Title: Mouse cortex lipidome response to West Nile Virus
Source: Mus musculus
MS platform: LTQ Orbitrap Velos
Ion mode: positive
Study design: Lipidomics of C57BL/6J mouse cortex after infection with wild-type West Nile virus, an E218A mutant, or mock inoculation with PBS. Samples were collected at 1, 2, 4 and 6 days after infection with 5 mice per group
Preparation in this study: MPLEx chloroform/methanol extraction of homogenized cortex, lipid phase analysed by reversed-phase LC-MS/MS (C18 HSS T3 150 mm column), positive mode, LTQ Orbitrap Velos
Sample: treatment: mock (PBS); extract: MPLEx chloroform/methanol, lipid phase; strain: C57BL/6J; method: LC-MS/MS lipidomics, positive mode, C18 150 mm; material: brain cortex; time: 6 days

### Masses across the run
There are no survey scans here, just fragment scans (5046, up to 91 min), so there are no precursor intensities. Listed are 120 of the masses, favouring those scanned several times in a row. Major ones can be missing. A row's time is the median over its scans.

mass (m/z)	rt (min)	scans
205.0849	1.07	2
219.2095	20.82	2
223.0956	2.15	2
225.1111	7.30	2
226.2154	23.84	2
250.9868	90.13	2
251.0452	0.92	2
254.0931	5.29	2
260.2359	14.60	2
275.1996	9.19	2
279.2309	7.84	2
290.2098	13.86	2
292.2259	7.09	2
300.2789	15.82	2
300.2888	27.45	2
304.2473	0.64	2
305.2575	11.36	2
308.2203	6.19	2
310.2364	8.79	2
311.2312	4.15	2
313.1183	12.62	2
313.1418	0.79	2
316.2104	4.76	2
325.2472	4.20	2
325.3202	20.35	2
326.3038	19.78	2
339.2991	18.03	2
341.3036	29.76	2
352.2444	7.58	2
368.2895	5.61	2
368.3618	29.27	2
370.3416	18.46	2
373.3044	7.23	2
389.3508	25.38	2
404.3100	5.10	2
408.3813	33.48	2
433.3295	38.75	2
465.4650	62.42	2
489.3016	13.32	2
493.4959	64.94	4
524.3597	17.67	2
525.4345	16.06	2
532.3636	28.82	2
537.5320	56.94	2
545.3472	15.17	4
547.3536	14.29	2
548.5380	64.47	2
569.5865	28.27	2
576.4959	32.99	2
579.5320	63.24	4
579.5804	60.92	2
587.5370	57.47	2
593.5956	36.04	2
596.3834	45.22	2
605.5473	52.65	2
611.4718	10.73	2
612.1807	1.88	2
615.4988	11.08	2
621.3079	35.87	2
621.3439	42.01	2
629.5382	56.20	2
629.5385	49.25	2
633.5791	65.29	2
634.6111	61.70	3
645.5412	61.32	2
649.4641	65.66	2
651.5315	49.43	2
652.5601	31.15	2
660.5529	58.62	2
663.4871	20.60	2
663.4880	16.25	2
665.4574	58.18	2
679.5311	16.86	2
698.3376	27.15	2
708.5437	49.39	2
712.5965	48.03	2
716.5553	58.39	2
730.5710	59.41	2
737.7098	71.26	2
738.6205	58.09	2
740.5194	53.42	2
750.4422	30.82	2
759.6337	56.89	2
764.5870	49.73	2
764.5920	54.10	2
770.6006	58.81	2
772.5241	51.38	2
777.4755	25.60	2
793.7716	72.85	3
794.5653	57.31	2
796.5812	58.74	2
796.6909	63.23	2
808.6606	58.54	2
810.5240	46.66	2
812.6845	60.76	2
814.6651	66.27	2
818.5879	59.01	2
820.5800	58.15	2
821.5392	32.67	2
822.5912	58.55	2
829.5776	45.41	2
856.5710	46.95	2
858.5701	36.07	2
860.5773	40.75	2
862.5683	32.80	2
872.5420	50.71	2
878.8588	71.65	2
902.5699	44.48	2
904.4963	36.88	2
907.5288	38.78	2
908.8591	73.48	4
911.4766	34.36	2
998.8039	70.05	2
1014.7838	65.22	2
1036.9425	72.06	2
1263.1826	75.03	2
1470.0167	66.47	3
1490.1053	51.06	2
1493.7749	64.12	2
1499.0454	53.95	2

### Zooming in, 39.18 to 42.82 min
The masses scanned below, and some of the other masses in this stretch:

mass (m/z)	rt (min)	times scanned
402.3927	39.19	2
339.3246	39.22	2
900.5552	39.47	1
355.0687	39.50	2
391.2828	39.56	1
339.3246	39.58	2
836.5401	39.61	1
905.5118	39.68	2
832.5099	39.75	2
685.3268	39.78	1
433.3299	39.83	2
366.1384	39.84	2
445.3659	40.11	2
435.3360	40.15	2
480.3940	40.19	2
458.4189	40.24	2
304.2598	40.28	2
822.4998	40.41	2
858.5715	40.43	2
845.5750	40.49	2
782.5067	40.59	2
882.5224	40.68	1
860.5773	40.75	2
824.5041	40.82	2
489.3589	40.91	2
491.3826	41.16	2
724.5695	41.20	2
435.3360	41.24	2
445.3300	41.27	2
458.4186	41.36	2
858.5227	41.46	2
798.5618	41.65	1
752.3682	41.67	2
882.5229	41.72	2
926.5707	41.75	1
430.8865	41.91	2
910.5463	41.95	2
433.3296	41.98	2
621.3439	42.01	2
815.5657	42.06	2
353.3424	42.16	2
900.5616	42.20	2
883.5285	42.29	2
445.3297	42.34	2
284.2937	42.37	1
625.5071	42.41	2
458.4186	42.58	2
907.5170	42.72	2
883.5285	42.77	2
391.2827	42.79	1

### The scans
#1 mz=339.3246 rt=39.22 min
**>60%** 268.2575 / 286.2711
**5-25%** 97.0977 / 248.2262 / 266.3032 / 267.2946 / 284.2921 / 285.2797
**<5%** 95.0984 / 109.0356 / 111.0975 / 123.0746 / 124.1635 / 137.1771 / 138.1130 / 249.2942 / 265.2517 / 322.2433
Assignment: The ion is C22H43O2+. A better scan would help confirm this. Some main peaks are unassigned, so the spectrum may be mixed.

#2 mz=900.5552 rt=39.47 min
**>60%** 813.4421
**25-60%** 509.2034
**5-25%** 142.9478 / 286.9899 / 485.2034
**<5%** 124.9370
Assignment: Tentative composition C47H83NO13P+. This ion alone may not settle the call.

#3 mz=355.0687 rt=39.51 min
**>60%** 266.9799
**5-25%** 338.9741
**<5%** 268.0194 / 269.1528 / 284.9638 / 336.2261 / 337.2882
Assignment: Reads as siloxane background ion. A better scan would help confirm this.

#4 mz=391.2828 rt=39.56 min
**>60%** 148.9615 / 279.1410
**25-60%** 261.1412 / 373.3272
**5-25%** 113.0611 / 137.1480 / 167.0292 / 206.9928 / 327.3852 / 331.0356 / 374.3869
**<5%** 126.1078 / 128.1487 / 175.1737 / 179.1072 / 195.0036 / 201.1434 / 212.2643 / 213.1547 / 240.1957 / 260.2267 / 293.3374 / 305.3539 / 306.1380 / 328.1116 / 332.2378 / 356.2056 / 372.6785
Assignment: Tentative composition C24H39O4+. A better scan would help confirm this. Some main peaks are unassigned, so the spectrum may be mixed.

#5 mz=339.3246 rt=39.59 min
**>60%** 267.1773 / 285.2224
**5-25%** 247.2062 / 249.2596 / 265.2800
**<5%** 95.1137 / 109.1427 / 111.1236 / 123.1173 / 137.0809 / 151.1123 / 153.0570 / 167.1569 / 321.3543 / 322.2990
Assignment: The ion is C22H43O2+. A better scan would help confirm this. Some main peaks are unassigned, so the spectrum may be mixed.

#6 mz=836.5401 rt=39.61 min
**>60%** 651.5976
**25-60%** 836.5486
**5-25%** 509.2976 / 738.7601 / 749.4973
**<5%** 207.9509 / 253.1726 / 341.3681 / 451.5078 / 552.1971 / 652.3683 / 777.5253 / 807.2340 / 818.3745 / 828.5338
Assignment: The ion is C46H79NO10P+. A better scan would help confirm this.

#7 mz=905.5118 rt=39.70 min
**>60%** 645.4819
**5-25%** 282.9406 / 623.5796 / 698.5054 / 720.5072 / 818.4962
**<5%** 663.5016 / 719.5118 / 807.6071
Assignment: Ion C47H79NaO13P+, likely [M+Na]+ of C47H79O13P; structure open. Class: Glycerophospholipids. A better scan would help confirm this.

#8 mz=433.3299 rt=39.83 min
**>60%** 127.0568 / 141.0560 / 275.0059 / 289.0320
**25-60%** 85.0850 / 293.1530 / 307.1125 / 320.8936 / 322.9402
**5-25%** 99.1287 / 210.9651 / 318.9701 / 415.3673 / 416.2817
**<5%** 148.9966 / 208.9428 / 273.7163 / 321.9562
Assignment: Tentative composition C27H45O4+. This ion alone may not settle the call. Some main peaks are unassigned, so the spectrum may be mixed.

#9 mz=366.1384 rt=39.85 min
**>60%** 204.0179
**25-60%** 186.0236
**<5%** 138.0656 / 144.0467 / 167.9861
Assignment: The ion is C14H24NO10+. A better scan would help confirm this. Some main peaks are unassigned, so the spectrum may be mixed.

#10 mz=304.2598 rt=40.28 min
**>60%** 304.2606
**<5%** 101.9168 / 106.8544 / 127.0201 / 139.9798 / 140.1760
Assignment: The ion is C18H35NNaO+. This ion alone may not settle the call.

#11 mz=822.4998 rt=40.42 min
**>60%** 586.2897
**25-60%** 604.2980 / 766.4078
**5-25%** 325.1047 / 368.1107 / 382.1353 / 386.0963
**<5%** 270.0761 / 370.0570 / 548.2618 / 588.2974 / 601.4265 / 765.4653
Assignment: Ion C48H69N3NaO7+, likely [M+Na]+ of C48H69N3O7; structure open. A better scan would help confirm this.
Peaks:
604.2980 C32H43N3NaO7+
588.2974 C35H42NO7+
368.1107 C18H19NNaO6+
325.1047 C17H18NaO5+
Ranked candidates for C48H69N3O7 [M+Na]+:
CC(C)(C)c1cc(Cn2c(=O)n(Cc3cc(C(C)(C)C)c(O)c(C(C)(C)C)c3)c(=O)n(Cc3cc(C(C)(C)C)c(O)c(C(C)(C)CO)c3)c2=O)cc(C(C)(C)C)c1O (in silico), p=5%
CC(C)(C)c1cc(Cn2c(=O)n(Cc3cc(C(C)(C)C)c(O)c(C(C)(C)C)c3)c(=O)n(C(O)c3cc(C(C)(C)C)c(O)c(C(C)(C)C)c3)c2=O)cc(C(C)(C)C)c1O (in silico), p=3%
CC(C)(C)c1cc(Cn2c(=O)n(Cc3cc(C(C)(C)C)c(O)c(C(C)(C)C)c3)c(=O)n(Cc3cc(C(C)(C)C)c(O)c(C(C)(C)C)c3O)c2=O)cc(C(C)(C)C)c1O (in silico), p=3%
other, p=89%

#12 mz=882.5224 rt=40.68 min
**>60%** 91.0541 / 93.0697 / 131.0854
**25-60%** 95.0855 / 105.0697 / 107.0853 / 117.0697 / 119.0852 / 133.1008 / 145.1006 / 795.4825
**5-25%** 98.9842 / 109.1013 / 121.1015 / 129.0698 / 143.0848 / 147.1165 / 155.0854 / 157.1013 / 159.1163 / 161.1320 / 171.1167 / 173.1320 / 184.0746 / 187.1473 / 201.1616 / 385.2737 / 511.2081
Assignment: Tentative composition C50H77NO10P+.
Peaks:
511.2081 C25H36O9P+
385.2737 C25H37O3+
187.1473 C14H19+
173.1320 C13H17+
171.1167 C13H15+
161.1320 C12H17+
159.1163 C12H15+
157.1013 C12H13+
155.0854 C12H11+
147.1165 C11H15+
145.1006 C11H13+
143.0848 C11H11+
133.1008 C10H13+
131.0854 C10H11+
129.0698 C10H9+
121.1015 C9H13+
119.0852 C9H11+
117.0697 C9H9+
109.1013 C8H13+
107.0853 C8H11+
105.0697 C8H9+
98.9842 H4O4P+
95.0855 C7H11+
93.0697 C7H9+
91.0541 C7H7+

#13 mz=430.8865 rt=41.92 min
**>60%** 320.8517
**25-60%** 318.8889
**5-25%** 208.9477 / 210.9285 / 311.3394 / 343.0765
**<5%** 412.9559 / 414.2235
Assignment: Reads as inorganic or metal-containing ion. A better scan would help confirm this.

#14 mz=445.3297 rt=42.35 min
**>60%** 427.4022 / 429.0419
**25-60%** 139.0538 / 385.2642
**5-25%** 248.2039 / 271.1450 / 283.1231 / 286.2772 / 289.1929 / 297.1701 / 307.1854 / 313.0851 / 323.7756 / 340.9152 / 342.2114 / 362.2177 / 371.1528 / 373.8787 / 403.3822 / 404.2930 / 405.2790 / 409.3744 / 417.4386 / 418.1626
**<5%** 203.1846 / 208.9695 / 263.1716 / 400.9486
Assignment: Reads as siloxane background ion. A better scan would help confirm this.

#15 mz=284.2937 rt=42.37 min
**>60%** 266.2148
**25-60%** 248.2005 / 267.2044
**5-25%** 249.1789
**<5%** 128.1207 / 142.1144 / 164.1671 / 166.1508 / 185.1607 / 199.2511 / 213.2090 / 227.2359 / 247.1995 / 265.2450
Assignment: Tentative composition C18H38NO+. A better scan would help confirm this. Some main peaks are unassigned, so the spectrum may be mixed.

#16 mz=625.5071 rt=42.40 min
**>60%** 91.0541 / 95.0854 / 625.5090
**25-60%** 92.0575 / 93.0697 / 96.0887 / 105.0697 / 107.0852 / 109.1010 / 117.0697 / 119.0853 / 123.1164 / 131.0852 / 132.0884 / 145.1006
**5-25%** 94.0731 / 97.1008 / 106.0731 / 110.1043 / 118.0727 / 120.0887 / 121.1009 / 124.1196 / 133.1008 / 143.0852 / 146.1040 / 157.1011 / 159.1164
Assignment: Low-mass fragments fit 159.1164 C12H15+, 157.1011 C12H13+, 145.1006 C11H13+, 143.0852 C11H11+, 133.1008 C10H13+, 131.0852 C10H11+, 123.1164 C9H15+, 121.1009 C9H13+, 119.0853 C9H11+, 117.0697 C9H9+, 109.1010 C8H13+, 107.0852 C8H11+, 105.0697 C8H9+, 97.1008 C7H13+, 95.0854 C7H11+, 93.0697 C7H9+, 91.0541 C7H7+. No confident formula. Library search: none.

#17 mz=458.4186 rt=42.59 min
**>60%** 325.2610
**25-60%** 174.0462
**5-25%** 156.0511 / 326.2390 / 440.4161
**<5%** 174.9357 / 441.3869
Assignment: The ion is C27H56NO4+. A better scan would help confirm this. Some main peaks are unassigned, so the spectrum may be mixed.

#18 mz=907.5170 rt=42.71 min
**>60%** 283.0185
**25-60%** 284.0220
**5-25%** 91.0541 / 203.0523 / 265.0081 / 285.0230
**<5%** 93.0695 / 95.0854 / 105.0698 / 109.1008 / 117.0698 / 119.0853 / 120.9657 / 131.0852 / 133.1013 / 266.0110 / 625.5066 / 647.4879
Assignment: A weak lead: PI 38:6, C47H79O13P, [M+Na]+. The selected precursor is its M+2 isotope peak.

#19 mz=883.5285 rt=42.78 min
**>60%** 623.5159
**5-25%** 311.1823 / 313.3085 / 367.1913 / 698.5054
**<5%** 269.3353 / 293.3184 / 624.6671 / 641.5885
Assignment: A weak lead: PI 38:6, C47H79O13P, [M+H]+. A better scan would help confirm this.
Peaks:
641.5885 C43H77O3+
367.1913 C23H27O4+
313.3085 C20H41O2+

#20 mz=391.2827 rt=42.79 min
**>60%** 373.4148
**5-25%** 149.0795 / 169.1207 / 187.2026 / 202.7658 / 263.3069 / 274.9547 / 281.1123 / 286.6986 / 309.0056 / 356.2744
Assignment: Tentative composition C24H39O4+. A better scan would help confirm this. Some main peaks are unassigned, so the spectrum may be mixed.

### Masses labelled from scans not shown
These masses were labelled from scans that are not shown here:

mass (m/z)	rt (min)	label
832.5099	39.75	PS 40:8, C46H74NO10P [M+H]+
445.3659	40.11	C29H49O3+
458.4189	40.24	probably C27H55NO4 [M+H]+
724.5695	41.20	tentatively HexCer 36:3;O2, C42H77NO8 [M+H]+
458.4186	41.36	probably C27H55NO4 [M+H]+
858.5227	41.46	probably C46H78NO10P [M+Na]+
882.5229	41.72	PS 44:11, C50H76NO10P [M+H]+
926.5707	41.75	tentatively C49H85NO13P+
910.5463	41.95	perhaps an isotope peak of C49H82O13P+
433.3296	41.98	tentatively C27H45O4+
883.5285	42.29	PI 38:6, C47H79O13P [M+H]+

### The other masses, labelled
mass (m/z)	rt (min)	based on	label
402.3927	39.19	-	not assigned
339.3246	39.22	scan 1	probably C22H43O2+ (the spectrum may be mixed)
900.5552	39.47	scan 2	tentatively C47H83NO13P+
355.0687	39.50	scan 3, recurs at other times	probably a siloxane background ion (perhaps background, or a peak's tail)
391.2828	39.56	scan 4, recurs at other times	tentatively C24H39O4+ (the spectrum may be mixed) (perhaps background, or a peak's tail)
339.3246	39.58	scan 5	probably C22H43O2+ (the spectrum may be mixed)
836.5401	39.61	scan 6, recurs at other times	probably C46H79NO10P+ (perhaps background, or a peak's tail)
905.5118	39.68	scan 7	probably C47H79O13P [M+Na]+
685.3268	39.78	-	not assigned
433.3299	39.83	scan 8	tentatively C27H45O4+ (the spectrum may be mixed)
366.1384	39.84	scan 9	probably C14H24NO10+ (the spectrum may be mixed)
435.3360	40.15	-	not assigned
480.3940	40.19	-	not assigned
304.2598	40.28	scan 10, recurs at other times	probably C18H35NNaO+ (perhaps background, or a peak's tail)
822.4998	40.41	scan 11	probably C48H69N3O7 [M+Na]+
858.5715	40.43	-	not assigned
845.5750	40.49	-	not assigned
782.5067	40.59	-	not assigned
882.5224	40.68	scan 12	tentatively C50H77NO10P+
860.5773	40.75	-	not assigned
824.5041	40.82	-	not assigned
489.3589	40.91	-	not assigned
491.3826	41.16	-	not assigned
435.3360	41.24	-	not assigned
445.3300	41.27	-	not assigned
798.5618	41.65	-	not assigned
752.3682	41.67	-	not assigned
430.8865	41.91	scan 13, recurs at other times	probably an inorganic or metal-containing ion (perhaps background, or a peak's tail)
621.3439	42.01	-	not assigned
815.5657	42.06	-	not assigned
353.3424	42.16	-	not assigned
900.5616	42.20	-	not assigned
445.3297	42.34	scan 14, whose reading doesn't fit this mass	not assigned
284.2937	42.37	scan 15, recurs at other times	tentatively C18H38NO+ (the spectrum may be mixed) (perhaps background, or a peak's tail)
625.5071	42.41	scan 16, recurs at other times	not assigned (perhaps background, or a peak's tail)
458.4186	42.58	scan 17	probably C27H56NO4+ (the spectrum may be mixed)
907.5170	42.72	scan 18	perhaps an isotope peak of C47H79NaO13P+
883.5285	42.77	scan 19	tentatively PI 38:6, C47H79O13P [M+H]+
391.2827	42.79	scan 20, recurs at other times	tentatively C24H39O4+ (the spectrum may be mixed) (perhaps background, or a peak's tail)